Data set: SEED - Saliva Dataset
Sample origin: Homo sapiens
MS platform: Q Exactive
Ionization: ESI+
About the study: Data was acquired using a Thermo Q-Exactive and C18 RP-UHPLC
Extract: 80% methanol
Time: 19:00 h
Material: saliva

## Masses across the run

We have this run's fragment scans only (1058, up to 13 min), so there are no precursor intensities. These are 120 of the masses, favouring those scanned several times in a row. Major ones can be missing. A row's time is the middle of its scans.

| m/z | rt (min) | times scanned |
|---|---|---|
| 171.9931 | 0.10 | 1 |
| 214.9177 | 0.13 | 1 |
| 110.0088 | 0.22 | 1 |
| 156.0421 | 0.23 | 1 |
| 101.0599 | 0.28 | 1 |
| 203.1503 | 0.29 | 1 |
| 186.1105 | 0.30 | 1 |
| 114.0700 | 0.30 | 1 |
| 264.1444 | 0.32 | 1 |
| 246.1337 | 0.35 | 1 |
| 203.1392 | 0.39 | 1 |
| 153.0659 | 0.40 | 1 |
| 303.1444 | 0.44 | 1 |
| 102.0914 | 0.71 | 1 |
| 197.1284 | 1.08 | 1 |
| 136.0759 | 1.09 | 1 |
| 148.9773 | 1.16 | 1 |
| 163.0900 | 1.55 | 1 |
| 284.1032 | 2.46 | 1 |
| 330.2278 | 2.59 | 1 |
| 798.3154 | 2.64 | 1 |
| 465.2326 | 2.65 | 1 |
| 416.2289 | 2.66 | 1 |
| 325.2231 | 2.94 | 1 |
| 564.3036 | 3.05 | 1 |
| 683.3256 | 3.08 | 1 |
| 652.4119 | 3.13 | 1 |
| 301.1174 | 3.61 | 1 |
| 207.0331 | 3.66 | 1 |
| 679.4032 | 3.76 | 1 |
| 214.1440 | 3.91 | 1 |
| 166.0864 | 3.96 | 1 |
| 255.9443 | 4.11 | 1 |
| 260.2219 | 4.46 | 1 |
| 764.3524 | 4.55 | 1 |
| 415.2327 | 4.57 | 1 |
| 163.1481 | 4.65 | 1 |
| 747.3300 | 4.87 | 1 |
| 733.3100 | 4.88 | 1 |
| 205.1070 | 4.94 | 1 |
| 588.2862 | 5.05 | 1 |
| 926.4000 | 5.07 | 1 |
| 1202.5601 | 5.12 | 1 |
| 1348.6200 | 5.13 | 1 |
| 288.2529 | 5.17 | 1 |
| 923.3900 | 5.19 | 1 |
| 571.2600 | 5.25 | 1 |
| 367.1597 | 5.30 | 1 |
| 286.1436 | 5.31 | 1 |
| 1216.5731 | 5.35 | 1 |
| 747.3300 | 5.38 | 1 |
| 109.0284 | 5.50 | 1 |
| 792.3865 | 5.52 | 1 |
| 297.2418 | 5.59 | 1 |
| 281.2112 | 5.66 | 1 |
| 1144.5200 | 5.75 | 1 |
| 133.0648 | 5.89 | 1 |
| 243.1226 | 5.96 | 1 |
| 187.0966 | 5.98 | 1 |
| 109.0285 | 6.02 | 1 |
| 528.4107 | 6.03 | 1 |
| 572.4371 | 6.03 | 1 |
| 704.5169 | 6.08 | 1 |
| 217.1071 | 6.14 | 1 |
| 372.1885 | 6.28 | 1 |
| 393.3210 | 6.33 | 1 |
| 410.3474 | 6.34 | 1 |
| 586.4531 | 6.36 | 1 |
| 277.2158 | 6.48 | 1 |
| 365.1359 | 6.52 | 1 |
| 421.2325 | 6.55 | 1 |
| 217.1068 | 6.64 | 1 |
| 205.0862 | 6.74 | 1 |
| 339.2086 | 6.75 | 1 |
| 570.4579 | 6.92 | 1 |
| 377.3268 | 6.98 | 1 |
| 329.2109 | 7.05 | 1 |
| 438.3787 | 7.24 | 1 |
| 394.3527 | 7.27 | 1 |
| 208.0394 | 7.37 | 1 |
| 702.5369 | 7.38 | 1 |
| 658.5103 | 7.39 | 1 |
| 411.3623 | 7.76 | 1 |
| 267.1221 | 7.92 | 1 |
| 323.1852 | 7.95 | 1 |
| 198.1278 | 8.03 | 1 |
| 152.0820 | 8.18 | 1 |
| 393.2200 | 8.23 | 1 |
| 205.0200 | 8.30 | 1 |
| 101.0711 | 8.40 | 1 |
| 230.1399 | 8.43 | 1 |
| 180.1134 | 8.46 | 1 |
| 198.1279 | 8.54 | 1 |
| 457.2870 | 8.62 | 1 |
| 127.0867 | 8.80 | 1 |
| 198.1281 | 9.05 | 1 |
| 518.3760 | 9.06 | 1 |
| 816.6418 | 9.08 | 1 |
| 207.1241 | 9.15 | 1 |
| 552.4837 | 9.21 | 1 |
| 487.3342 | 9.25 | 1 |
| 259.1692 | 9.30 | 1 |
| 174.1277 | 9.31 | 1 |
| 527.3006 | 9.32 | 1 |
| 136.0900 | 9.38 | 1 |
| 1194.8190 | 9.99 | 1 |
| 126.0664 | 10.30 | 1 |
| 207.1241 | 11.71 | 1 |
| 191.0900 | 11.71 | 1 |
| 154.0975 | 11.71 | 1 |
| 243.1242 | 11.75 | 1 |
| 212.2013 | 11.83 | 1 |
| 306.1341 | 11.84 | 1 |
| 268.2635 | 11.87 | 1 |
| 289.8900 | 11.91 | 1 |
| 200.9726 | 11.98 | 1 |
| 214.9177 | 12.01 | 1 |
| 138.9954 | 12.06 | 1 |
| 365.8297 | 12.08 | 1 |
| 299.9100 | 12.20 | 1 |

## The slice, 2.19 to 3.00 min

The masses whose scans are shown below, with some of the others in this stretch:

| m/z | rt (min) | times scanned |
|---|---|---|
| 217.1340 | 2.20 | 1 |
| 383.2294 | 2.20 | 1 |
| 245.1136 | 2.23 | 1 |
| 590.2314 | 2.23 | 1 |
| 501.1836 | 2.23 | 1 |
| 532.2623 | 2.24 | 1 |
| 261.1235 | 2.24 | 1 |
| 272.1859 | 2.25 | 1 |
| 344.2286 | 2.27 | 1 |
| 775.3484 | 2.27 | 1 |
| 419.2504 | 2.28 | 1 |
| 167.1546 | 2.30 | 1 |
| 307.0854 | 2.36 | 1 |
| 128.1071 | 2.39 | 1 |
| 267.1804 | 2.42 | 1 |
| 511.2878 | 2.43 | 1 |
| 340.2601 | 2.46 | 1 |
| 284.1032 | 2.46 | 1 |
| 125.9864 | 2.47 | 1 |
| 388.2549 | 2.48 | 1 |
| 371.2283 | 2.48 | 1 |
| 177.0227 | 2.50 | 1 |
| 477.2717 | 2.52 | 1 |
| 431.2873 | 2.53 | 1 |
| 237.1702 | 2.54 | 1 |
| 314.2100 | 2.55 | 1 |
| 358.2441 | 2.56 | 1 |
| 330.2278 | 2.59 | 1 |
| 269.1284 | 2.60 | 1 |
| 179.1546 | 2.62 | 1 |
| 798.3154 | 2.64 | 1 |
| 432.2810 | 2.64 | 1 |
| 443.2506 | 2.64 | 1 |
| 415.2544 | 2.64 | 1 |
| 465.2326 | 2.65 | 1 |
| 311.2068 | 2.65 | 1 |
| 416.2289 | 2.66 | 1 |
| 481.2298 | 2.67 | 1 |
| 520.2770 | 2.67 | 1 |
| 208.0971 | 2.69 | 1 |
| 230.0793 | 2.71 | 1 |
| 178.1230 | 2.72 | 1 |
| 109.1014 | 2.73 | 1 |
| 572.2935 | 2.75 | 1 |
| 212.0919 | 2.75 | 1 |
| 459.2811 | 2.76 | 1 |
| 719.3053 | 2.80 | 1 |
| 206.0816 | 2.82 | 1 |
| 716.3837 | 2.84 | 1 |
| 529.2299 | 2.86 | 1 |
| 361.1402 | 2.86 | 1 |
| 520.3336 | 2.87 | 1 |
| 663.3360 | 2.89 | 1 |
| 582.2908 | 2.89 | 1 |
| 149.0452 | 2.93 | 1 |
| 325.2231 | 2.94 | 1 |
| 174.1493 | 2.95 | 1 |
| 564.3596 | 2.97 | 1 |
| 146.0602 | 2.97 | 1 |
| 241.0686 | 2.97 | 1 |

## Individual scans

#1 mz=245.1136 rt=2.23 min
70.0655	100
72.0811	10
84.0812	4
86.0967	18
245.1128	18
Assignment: Tentatively Prolylglutamic acid, O=C(O)CCC(NC(=O)C1CCCN1)C(=O)O or a related isomer (C10H16N2O5, [M+H]+).
Annotated peaks:
- m/z 70.0655 C4H8N+
- m/z 72.0811 C4H10N+
- m/z 84.0812 C5H10N+
- m/z 86.0967 C5H12N+
- m/z 245.1128 C10H17N2O5+ (precursor)

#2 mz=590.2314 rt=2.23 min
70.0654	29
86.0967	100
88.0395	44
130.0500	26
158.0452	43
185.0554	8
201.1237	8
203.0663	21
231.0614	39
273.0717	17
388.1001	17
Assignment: Ion C23H36N5O13+, likely [M+H]+ of C23H35N5O13; structure open.
Candidates for C23H35N5O13 [M+H]+, with the chance of each:
- 0.19 CCC(C)C(NC(=O)C(CC(=O)O)NC(=O)C(CC(=O)O)NC(=O)C(CC(=O)O)NC(C)=O)C(=O)NC(C)C(=O)O (in silico)
- 0.81 something else
Annotated peaks:
- m/z 70.0654 C4H8N+
- m/z 86.0967 C5H12N+
- m/z 88.0395 C3H6NO2+
- m/z 130.0500 C5H8NO3+
- m/z 158.0452 C6H8NO4+
- m/z 185.0554 C7H9N2O4+
- m/z 201.1237 C9H17N2O3+
- m/z 203.0663 C7H11N2O5+
- m/z 231.0614 C8H11N2O6+
- m/z 273.0717 C10H13N2O7+
- m/z 388.1001 C14H18N3O10+

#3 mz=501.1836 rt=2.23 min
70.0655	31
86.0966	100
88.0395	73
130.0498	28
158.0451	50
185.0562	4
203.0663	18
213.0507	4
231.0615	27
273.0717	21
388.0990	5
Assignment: Small ions: 158.0451 C6H8NO4+, 130.0498 C5H8NO3+, 88.0395 C3H6NO2+, 86.0966 C5H12N+, 70.0655 C4H8N+. Possible markers: 86.0966 (leucine or isoleucine immonium), 70.0655 (proline immonium). Formula candidates: C20H29N4O11+ 0.09. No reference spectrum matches.

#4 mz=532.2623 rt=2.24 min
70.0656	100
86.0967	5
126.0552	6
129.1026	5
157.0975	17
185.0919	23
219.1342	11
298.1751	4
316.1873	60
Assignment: Ion C22H38N5O10+, likely [M+H]+ of C22H37N5O10; structure open.
Annotated peaks:
- m/z 70.0656 C4H8N+
- m/z 86.0967 C5H12N+
- m/z 126.0552 C6H8NO2+
- m/z 129.1026 C6H13N2O+
- m/z 157.0975 C7H13N2O2+
- m/z 185.0919 C8H13N2O3+
- m/z 219.1342 C9H19N2O4+
- m/z 316.1873 C14H26N3O5+

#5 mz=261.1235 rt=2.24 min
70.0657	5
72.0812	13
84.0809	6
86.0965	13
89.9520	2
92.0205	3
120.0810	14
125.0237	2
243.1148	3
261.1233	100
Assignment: Likely cyclo(tyrosyl-prolyl), O=C1NC(Cc2ccc(O)cc2)C(=O)N2CCCC12 or a close isomer (C14H16N2O3, [M+H]+).
Annotated peaks:
- m/z 70.0657 C4H8N+
- m/z 72.0812 C4H10N+
- m/z 84.0809 C5H10N+
- m/z 86.0965 C5H12N+
- m/z 120.0810 C8H10N+
- m/z 125.0237 C6H5O3+
- m/z 261.1233 C14H17N2O3+ (precursor)

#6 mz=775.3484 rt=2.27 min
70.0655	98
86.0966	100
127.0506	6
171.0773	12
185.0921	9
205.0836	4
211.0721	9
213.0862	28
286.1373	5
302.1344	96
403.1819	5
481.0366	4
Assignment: Ion C31H51N8O15+, likely [M+H]+ of C31H50N8O15; structure open.
Annotated peaks:
- m/z 70.0655 C4H8N+
- m/z 86.0966 C5H12N+
- m/z 127.0506 C5H7N2O2+
- m/z 171.0773 C7H11N2O3+
- m/z 185.0921 C8H13N2O3+
- m/z 205.0836 C8H9N6O+
- m/z 213.0862 C7H11N5O3+•
- m/z 302.1344 C12H20N3O6+

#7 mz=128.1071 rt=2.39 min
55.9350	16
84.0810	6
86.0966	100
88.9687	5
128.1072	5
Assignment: Ion C7H14NO+, likely [M+H]+ of C7H13NO; structure open.
Candidates for C7H13NO [M+H]+, with the chance of each:
- 0.42 1-acetylpiperidine, CC(=O)N1CCCCC1
- 0.17 N-[(E)-pent-1-enyl]acetamide, CCCC=CNC(C)=O
- 0.06 N-[(E)-pent-2-en-2-yl]acetamide, CCC=C(C)NC(C)=O
- 0.04 N-[(E)-pent-2-en-3-yl]acetamide, CC=C(CC)NC(C)=O
- 0.31 something else
Annotated peaks:
- m/z 84.0810 C5H10N+
- m/z 86.0966 C5H12N+
- m/z 128.1072 C7H14NO+ (precursor)

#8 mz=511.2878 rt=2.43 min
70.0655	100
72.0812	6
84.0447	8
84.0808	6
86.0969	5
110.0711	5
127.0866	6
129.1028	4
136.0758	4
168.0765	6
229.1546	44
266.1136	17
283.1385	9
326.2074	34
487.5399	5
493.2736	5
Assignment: Ion C23H39N6O7+, likely [M+H]+ of C23H38N6O7; structure open. Likely class: Polypeptides.
Annotated peaks:
- m/z 70.0655 C4H8N+
- m/z 72.0812 C4H10N+
- m/z 84.0447 C4H6NO+
- m/z 84.0808 C5H10N+
- m/z 86.0969 C5H12N+
- m/z 110.0711 C5H8N3+
- m/z 127.0866 C6H11N2O+
- m/z 129.1028 C6H13N2O+
- m/z 136.0758 C8H10NO+
- m/z 168.0765 C7H10N3O2+
- m/z 229.1546 C11H21N2O3+
- m/z 266.1136 C12H16N3O4+
- m/z 326.2074 C16H28N3O4+

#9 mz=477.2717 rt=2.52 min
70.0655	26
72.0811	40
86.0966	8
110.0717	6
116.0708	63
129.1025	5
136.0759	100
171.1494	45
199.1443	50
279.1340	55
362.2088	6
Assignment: Ion C24H37N4O6+, likely [M+H]+ of C24H36N4O6; structure open. Likely class: Polypeptides.
Candidates for C24H36N4O6 [M+H]+, with the chance of each:
- 0.19 CC(C)C(N)C(=O)NC(C(=O)NC(Cc1ccc(O)cc1)C(=O)N1CCCC1C(=O)O)C(C)C (in silico)
- 0.81 something else
Annotated peaks:
- m/z 70.0655 C4H8N+
- m/z 72.0811 C4H10N+
- m/z 86.0966 C5H12N+
- m/z 110.0717 C5H8N3+
- m/z 116.0708 C5H10NO2+
- m/z 129.1025 C6H13N2O+
- m/z 136.0759 C8H10NO+
- m/z 171.1494 C9H19N2O+
- m/z 199.1443 C10H19N2O2+
- m/z 279.1340 C14H19N2O4+
- m/z 362.2088 C19H28N3O4+

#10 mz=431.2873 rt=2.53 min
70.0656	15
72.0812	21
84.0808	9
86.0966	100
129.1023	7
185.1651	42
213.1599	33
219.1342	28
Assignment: Ion C20H39N4O6+, likely [M+H]+ of C20H38N4O6; structure open. Likely class: Polypeptides.
Annotated peaks:
- m/z 70.0656 C4H8N+
- m/z 72.0812 C4H10N+
- m/z 84.0808 C5H10N+
- m/z 86.0966 C5H12N+
- m/z 129.1023 C6H13N2O+
- m/z 185.1651 C10H21N2O+
- m/z 213.1599 C11H21N2O2+
- m/z 219.1342 C9H19N2O4+

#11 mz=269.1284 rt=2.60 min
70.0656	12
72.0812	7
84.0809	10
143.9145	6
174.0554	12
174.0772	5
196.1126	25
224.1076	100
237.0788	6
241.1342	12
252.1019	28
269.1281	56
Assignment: C16H17N2O2+ fits the precursor's mass; [M+H]+ of C16H16N2O2. Structure not assigned.
Annotated peaks:
- m/z 70.0656 C4H8N+
- m/z 72.0812 C4H10N+
- m/z 84.0809 C5H10N+
- m/z 174.0554 C10H8NO2+
- m/z 196.1126 C14H14N+
- m/z 224.1076 C15H14NO+
- m/z 241.1342 C15H17N2O+
- m/z 252.1019 C16H14NO2+
- m/z 269.1281 C16H17N2O2+ (precursor)

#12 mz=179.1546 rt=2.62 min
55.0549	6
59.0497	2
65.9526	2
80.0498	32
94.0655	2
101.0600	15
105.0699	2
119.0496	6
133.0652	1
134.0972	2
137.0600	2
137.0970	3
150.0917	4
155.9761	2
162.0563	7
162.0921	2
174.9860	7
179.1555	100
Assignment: Tentative composition C11H19N2+.
Annotated peaks:
- m/z 55.0549 C4H7+
- m/z 80.0498 C5H6N+
- m/z 94.0655 C6H8N+
- m/z 105.0699 C8H9+
- m/z 134.0972 C9H12N+
- m/z 179.1555 C11H19N2+ (precursor)

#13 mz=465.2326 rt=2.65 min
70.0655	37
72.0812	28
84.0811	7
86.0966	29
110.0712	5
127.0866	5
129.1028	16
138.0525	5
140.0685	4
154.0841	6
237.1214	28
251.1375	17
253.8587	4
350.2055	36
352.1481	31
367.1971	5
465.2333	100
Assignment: Ion C20H34N4NaO7+, likely [M+Na]+ of C20H34N4O7; structure open.
Candidates for C20H34N4O7 [M+Na]+, with the chance of each:
- 0.07 CCC(C)C(NC(=O)C1CCCN1C(=O)C(NC(=O)C(N)CC(=O)O)C(C)C)C(=O)O (in silico)
- 0.05 CC(C)CC(NC(=O)C1CCCN1C(=O)C(NC(=O)C(N)CC(=O)O)C(C)C)C(=O)O (in silico)
- 0.88 something else
Annotated peaks:
- m/z 70.0655 C4H8N+
- m/z 72.0812 C4H10N+
- m/z 84.0811 C5H10N+
- m/z 86.0966 C5H12N+
- m/z 110.0712 C5H8N3+
- m/z 127.0866 C6H11N2O+
- m/z 129.1028 C6H13N2O+
- m/z 138.0525 C5H9NNaO2+
- m/z 140.0685 C5H11NNaO2+
- m/z 154.0841 C6H13NNaO2+
- m/z 237.1214 C10H18N2NaO3+
- m/z 251.1375 C11H20N2NaO3+
- m/z 350.2055 C16H29N3NaO4+
- m/z 352.1481 C14H23N3NaO6+
- m/z 465.2333 C20H34N4NaO7+ (precursor)

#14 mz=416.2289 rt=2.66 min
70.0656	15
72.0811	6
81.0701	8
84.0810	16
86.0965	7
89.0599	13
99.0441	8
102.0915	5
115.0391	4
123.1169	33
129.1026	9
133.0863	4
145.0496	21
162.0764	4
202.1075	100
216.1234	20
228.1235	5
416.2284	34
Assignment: Ion C20H34NO8+, likely [M+H]+ of C20H33NO8; structure open.
Candidates for C20H33NO8 [M+H]+, with the chance of each:
- 0.21 COC(=O)CCC(=O)OC1CC(C)(C)N(CCOC(=O)CCC(=O)O)C(C)(C)C1 (in silico)
- 0.79 something else
Annotated peaks:
- m/z 70.0656 C4H8N+
- m/z 72.0811 C4H10N+
- m/z 81.0701 C6H9+
- m/z 84.0810 C5H10N+
- m/z 86.0965 C5H12N+
- m/z 89.0599 C4H9O2+
- m/z 99.0441 C5H7O2+
- m/z 102.0915 C5H12NO+
- m/z 115.0391 C5H7O3+
- m/z 123.1169 C9H15+
- m/z 133.0863 C6H13O3+
- m/z 145.0496 C6H9O4+
- m/z 162.0764 C6H12NO4+
- m/z 202.1075 C9H16NO4+
- m/z 216.1234 C10H18NO4+
- m/z 228.1235 C11H18NO4+
- m/z 416.2284 C20H34NO8+ (precursor)

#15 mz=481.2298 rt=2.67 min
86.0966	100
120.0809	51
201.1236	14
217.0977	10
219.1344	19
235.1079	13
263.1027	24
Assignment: Composition C22H33N4O8+; not identified further.
Annotated peaks:
- m/z 86.0966 C5H12N+
- m/z 120.0809 C8H10N+
- m/z 201.1236 C9H17N2O3+
- m/z 217.0977 C12H13N2O2+
- m/z 219.1344 C9H19N2O4+
- m/z 235.1079 C12H15N2O3+
- m/z 263.1027 C13H15N2O4+

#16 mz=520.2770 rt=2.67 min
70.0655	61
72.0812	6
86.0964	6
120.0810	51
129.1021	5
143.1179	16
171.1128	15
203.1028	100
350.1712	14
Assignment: Ion C25H38N5O7+, likely [M+H]+ of C25H37N5O7; structure open.
Candidates for C25H37N5O7 [M+H]+, with the chance of each:
- 0.14 CC(N)C(=O)NC(C(=O)NC(Cc1ccccc1)C(=O)N1CCCC1C(=O)NC(CO)C(=O)O)C(C)C (in silico)
- 0.86 something else
Annotated peaks:
- m/z 70.0655 C4H8N+
- m/z 72.0812 C4H10N+
- m/z 86.0964 C5H12N+
- m/z 120.0810 C8H10N+
- m/z 129.1021 C6H13N2O+
- m/z 143.1179 C7H15N2O+
- m/z 171.1128 C8H15N2O2+
- m/z 203.1028 C8H15N2O4+
- m/z 350.1712 C17H24N3O5+

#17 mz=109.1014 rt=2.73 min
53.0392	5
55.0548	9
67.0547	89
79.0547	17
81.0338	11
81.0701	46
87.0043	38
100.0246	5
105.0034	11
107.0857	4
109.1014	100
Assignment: Composition C8H13+; not identified further.
Annotated peaks:
- m/z 53.0392 C4H5+
- m/z 55.0548 C4H7+
- m/z 67.0547 C5H7+
- m/z 79.0547 C6H7+
- m/z 81.0701 C6H9+
- m/z 109.1014 C8H13+ (precursor)

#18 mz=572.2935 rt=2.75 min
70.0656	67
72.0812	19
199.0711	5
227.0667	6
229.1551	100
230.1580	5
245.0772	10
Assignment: Composition C25H42N5O10+; not identified further.
Annotated peaks:
- m/z 70.0656 C4H8N+
- m/z 72.0812 C4H10N+
- m/z 199.0711 C8H11N2O4+
- m/z 227.0667 C9H11N2O5+
- m/z 229.1551 C11H21N2O3+
- m/z 245.0772 C9H13N2O6+

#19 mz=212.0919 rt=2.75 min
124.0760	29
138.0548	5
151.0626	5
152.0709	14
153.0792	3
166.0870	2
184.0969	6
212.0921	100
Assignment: Ion C10H14NO4+, likely [M+H]+ of C10H13NO4; structure open.
Annotated peaks:
- m/z 124.0760 C7H10NO+
- m/z 138.0548 C7H8NO2+
- m/z 151.0626 C8H9NO2+•
- m/z 152.0709 C8H10NO2+
- m/z 166.0870 C9H12NO2+
- m/z 184.0969 C9H14NO3+
- m/z 212.0921 C10H14NO4+ (precursor)

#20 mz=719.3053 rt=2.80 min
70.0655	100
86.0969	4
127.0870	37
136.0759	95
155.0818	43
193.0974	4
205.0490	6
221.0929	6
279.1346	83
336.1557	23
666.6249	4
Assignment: Ion C36H43N6O10+, likely [M+H]+ of C36H42N6O10; structure open.
Candidates for C36H42N6O10 [M+H]+, with the chance of each:
- 0.21 NC(Cc1ccc(O)cc1)C(=O)NCC(=O)NC(Cc1ccc(O)cc1)C(=O)NCC(=O)N1CCCC1C(=O)NC(Cc1ccc(O)cc1)C(=O)O (in silico)
- 0.79 something else
Annotated peaks:
- m/z 70.0655 C4H8N+
- m/z 86.0969 C5H12N+
- m/z 127.0870 C6H11N2O+
- m/z 136.0759 C8H10NO+
- m/z 155.0818 C7H11N2O2+
- m/z 193.0974 C10H13N2O2+
- m/z 205.0490 C11H9O4+
- m/z 221.0929 C11H13N2O3+
- m/z 336.1557 C16H22N3O5+

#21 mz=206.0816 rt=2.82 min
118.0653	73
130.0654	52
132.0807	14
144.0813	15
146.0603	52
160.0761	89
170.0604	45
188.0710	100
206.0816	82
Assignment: Putatively Indolelactic acid (C11H11NO3, [M+H]+): O=C(O)C(O)Cc1c[nH]c2ccccc12.
Annotated peaks:
- m/z 118.0653 C8H8N+
- m/z 130.0654 C9H8N+ indolylmethyl (quinolinium)
- m/z 132.0807 C9H10N+
- m/z 144.0813 C10H10N+
- m/z 146.0603 C9H8NO+
- m/z 160.0761 C10H10NO+
- m/z 170.0604 C11H8NO+
- m/z 188.0710 C11H10NO2+
- m/z 206.0816 C11H12NO3+ (precursor)

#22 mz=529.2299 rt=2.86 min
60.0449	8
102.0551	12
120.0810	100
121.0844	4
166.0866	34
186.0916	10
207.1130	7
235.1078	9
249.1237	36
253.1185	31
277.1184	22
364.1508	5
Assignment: Ion C26H33N4O8+, likely [M+H]+ of C26H32N4O8; structure open.
Candidates for C26H32N4O8 [M+H]+, with the chance of each:
- 0.22 NC(Cc1ccccc1)C(=O)NC(CCC(=O)O)C(=O)NC(CO)C(=O)NC(Cc1ccccc1)C(=O)O (in silico)
- 0.78 something else
Annotated peaks:
- m/z 60.0449 C2H6NO+
- m/z 102.0551 C4H8NO2+
- m/z 120.0810 C8H10N+
- m/z 166.0866 C9H12NO2+
- m/z 186.0916 C12H12NO+
- m/z 207.1130 C11H15N2O2+
- m/z 235.1078 C12H15N2O3+
- m/z 249.1237 C13H17N2O3+
- m/z 253.1185 C12H17N2O4+
- m/z 277.1184 C14H17N2O4+
- m/z 364.1508 C17H22N3O6+

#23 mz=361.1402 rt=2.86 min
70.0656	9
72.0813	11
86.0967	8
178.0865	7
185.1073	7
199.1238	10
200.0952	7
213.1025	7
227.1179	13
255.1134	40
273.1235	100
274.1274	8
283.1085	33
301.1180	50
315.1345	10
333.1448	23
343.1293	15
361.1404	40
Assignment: Ion C18H21N2O6+, likely [M+H]+ of C18H20N2O6; structure open.
Candidates for C18H20N2O6 [M+H]+, with the chance of each:
- 0.09 CC1=C(CCC(=O)O)C(=Cc2[nH]c(C=O)c(C)c2CCC(=O)O)NC1=O (in silico)
- 0.03 Cc1c(-c2[nH]c(C=O)c(CCC(=O)O)c2C)[nH]c(C=O)c1CCC(=O)O (in silico)
- 0.03 Cc1c(C=O)[nH]c(-c2[nH]c(C=O)c(C)c2CCC(=O)O)c1CCC(=O)O (in silico)
- 0.85 something else
Annotated peaks:
- m/z 70.0656 C4H8N+
- m/z 72.0813 C4H10N+
- m/z 86.0967 C5H12N+
- m/z 178.0865 C10H12NO2+
- m/z 185.1073 C12H13N2+
- m/z 199.1238 C13H15N2+
- m/z 213.1025 C13H13N2O+
- m/z 227.1179 C14H15N2O+
- m/z 255.1134 C15H15N2O2+
- m/z 273.1235 C15H17N2O3+
- m/z 283.1085 C16H15N2O3+
- m/z 301.1180 C16H17N2O4+
- m/z 315.1345 C17H19N2O4+
- m/z 333.1448 C17H21N2O5+
- m/z 343.1293 C18H19N2O5+
- m/z 361.1404 C18H21N2O6+ (precursor)

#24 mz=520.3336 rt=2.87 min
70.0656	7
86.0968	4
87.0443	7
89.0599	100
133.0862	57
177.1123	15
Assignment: Composition C22H50NO12+; not identified further. Likely class: Organooxygen compounds.
Annotated peaks:
- m/z 87.0443 C4H7O2+
- m/z 89.0599 C4H9O2+
- m/z 133.0862 C6H13O3+
- m/z 177.1123 C8H17O4+

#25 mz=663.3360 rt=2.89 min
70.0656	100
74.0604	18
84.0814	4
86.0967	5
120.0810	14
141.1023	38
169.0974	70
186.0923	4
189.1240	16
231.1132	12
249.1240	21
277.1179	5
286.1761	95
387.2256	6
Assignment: Ion C31H47N6O10+, likely [M+H]+ of C31H46N6O10; structure open. Likely class: Polypeptides.
Candidates for C31H46N6O10 [M+H]+, with the chance of each:
- 0.18 CC(NC(=O)C1CCCN1C(=O)C(NC(=O)C(Cc1ccccc1)NC(=O)C(N)CCC(=O)O)C(C)O)C(=O)NC(C(=O)O)C(C)C (in silico)
- 0.82 something else
Annotated peaks:
- m/z 70.0656 C4H8N+
- m/z 74.0604 C3H8NO+
- m/z 84.0814 C5H10N+
- m/z 86.0967 C5H12N+
- m/z 120.0810 C8H10N+
- m/z 141.1023 C7H13N2O+
- m/z 169.0974 C8H13N2O2+
- m/z 186.0923 C12H12NO+
- m/z 189.1240 C8H17N2O3+
- m/z 231.1132 C13H15N2O2+
- m/z 249.1240 C13H17N2O3+
- m/z 277.1179 C14H17N2O4+
- m/z 286.1761 C13H24N3O4+

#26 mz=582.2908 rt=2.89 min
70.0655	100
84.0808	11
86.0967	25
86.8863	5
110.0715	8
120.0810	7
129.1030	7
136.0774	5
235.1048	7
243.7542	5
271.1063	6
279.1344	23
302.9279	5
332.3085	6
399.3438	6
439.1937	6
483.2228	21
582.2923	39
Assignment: Small ions: 129.1030 C6H13N2O+, 120.0810 C8H10N+, 110.0715 C5H8N3+, 86.0967 C5H12N+, 84.0808 C5H10N+, 70.0655 C4H8N+. Possible markers: 86.0967 (leucine or isoleucine immonium), 70.0655 (proline immonium). Formula: undetermined. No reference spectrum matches.

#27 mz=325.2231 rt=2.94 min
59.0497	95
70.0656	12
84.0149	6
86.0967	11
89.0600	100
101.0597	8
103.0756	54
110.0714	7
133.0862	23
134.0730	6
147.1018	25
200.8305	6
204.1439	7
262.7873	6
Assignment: Small ions: 147.1018 C7H15O3+, 133.0862 C6H13O3+, 110.0714 C5H8N3+, 103.0756 C5H11O2+, 101.0597 C5H9O2+, 89.0600 C4H9O2+, 86.0967 C5H12N+, 70.0656 C4H8N+, 59.0497 C3H7O+. Possible markers: 133.0862 (polyethylene glycol unit), 89.0600 (polyethylene glycol unit). Formula: undetermined. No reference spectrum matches.

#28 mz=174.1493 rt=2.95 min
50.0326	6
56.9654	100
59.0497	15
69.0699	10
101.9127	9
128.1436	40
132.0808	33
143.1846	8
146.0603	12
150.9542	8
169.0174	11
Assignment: Ion C9H20NO2+, likely [M+H]+ of C9H19NO2; structure open.

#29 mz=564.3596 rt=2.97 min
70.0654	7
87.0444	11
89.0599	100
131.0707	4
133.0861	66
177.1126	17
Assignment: Composition C24H54NO13+; not identified further. Likely class: Organooxygen compounds.
Annotated peaks:
- m/z 87.0444 C4H7O2+
- m/z 89.0599 C4H9O2+
- m/z 131.0707 C6H11O3+
- m/z 133.0861 C6H13O3+
- m/z 177.1126 C8H17O4+

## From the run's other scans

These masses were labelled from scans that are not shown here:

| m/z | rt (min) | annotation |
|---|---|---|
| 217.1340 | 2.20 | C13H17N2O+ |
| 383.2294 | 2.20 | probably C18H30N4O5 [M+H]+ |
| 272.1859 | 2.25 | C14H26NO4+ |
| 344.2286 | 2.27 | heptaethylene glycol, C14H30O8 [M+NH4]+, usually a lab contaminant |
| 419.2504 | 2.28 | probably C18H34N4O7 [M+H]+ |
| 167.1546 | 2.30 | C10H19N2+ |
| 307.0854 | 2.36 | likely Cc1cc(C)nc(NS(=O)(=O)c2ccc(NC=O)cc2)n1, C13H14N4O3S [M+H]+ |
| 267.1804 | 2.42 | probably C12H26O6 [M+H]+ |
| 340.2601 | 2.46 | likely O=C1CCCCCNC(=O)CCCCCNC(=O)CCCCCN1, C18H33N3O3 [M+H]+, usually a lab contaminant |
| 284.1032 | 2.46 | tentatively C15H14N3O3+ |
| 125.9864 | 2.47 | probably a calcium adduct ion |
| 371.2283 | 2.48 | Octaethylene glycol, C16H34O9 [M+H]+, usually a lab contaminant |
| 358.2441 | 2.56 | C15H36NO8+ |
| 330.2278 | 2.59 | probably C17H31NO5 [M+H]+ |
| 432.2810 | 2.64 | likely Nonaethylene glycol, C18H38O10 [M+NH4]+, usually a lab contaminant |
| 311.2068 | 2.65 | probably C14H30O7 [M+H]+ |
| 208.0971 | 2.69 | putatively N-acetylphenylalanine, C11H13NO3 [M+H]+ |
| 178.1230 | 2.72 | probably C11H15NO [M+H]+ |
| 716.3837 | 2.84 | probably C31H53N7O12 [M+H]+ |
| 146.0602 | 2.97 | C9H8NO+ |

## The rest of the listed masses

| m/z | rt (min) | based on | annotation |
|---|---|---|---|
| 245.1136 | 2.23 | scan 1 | tentatively Prolylglutamic acid or an isomer, C10H16N2O5 [M+H]+ |
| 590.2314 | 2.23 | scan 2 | probably C23H35N5O13 [M+H]+ |
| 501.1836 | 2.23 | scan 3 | unknown |
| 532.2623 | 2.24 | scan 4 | probably C22H37N5O10 [M+H]+ |
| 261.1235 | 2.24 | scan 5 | likely cyclo(tyrosyl-prolyl) or an isomer, C14H16N2O3 [M+H]+ |
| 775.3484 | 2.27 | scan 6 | probably C31H50N8O15 [M+H]+ |
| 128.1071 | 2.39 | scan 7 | probably C7H13NO [M+H]+ |
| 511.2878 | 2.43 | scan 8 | probably C23H38N6O7 [M+H]+ |
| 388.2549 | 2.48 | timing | probably [M+NH4]+ of the molecule that gives 371.2283 (Octaethylene glycol), usually a lab contaminant |
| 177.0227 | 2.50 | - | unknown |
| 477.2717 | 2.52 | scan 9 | probably C24H36N4O6 [M+H]+ |
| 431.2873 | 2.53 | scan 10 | probably C20H38N4O6 [M+H]+ |
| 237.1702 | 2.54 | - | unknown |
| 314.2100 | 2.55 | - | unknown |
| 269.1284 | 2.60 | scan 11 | probably C16H16N2O2 [M+H]+ |
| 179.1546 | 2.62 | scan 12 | tentatively C11H19N2+ |
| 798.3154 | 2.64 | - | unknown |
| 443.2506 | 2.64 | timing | probably [M+H]+ of the molecule that gives 465.2326 (C20H34N4O7) |
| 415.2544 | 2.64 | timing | probably [M+H]+ of the molecule that gives 432.2810 (likely Nonaethylene glycol), usually a lab contaminant |
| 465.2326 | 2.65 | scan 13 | probably C20H34N4O7 [M+Na]+ |
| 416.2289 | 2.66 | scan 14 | probably C20H33NO8 [M+H]+ |
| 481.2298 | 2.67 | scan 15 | C22H33N4O8+ |
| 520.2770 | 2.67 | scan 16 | probably C25H37N5O7 [M+H]+ |
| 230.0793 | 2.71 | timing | probably [M+Na]+ of the molecule that gives 208.0971 (putatively N-acetylphenylalanine) |
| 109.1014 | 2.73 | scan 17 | C8H13+ |
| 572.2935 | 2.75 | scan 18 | C25H42N5O10+ |
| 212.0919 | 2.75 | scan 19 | probably C10H13NO4 [M+H]+ |
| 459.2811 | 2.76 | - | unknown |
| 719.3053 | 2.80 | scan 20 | probably C36H42N6O10 [M+H]+ |
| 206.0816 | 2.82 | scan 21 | putatively Indolelactic acid, C11H11NO3 [M+H]+ |
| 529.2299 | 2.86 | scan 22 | probably C26H32N4O8 [M+H]+ |
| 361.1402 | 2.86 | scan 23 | probably C18H20N2O6 [M+H]+ |
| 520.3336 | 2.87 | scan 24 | C22H50NO12+ |
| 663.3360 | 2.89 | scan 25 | probably C31H46N6O10 [M+H]+ |
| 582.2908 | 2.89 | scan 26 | unknown |
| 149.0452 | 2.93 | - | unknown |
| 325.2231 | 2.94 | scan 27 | unknown |
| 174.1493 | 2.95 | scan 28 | probably C9H19NO2 [M+H]+ |
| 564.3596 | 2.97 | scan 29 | C24H54NO13+ |
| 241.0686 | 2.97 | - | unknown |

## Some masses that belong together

- At 2.48 min, 2 masses probably come from one molecule, Octaethylene glycol (C16H34O9), usually a lab contaminant: 371.2283 [M+H]+ and 388.2549 [M+NH4]+.
- At 2.64 min, 2 masses probably come from one molecule, likely Nonaethylene glycol (C18H38O10), usually a lab contaminant: 432.2810 [M+NH4]+ and 415.2544 [M+H]+.
- At 2.65 min, 2 masses probably come from one molecule, C20H34N4O7: 465.2326 [M+Na]+ and 443.2506 [M+H]+.
- At 2.69 min, 2 masses probably come from one molecule, putatively N-acetylphenylalanine (C11H13NO3): 208.0971 [M+H]+ and 230.0793 [M+Na]+.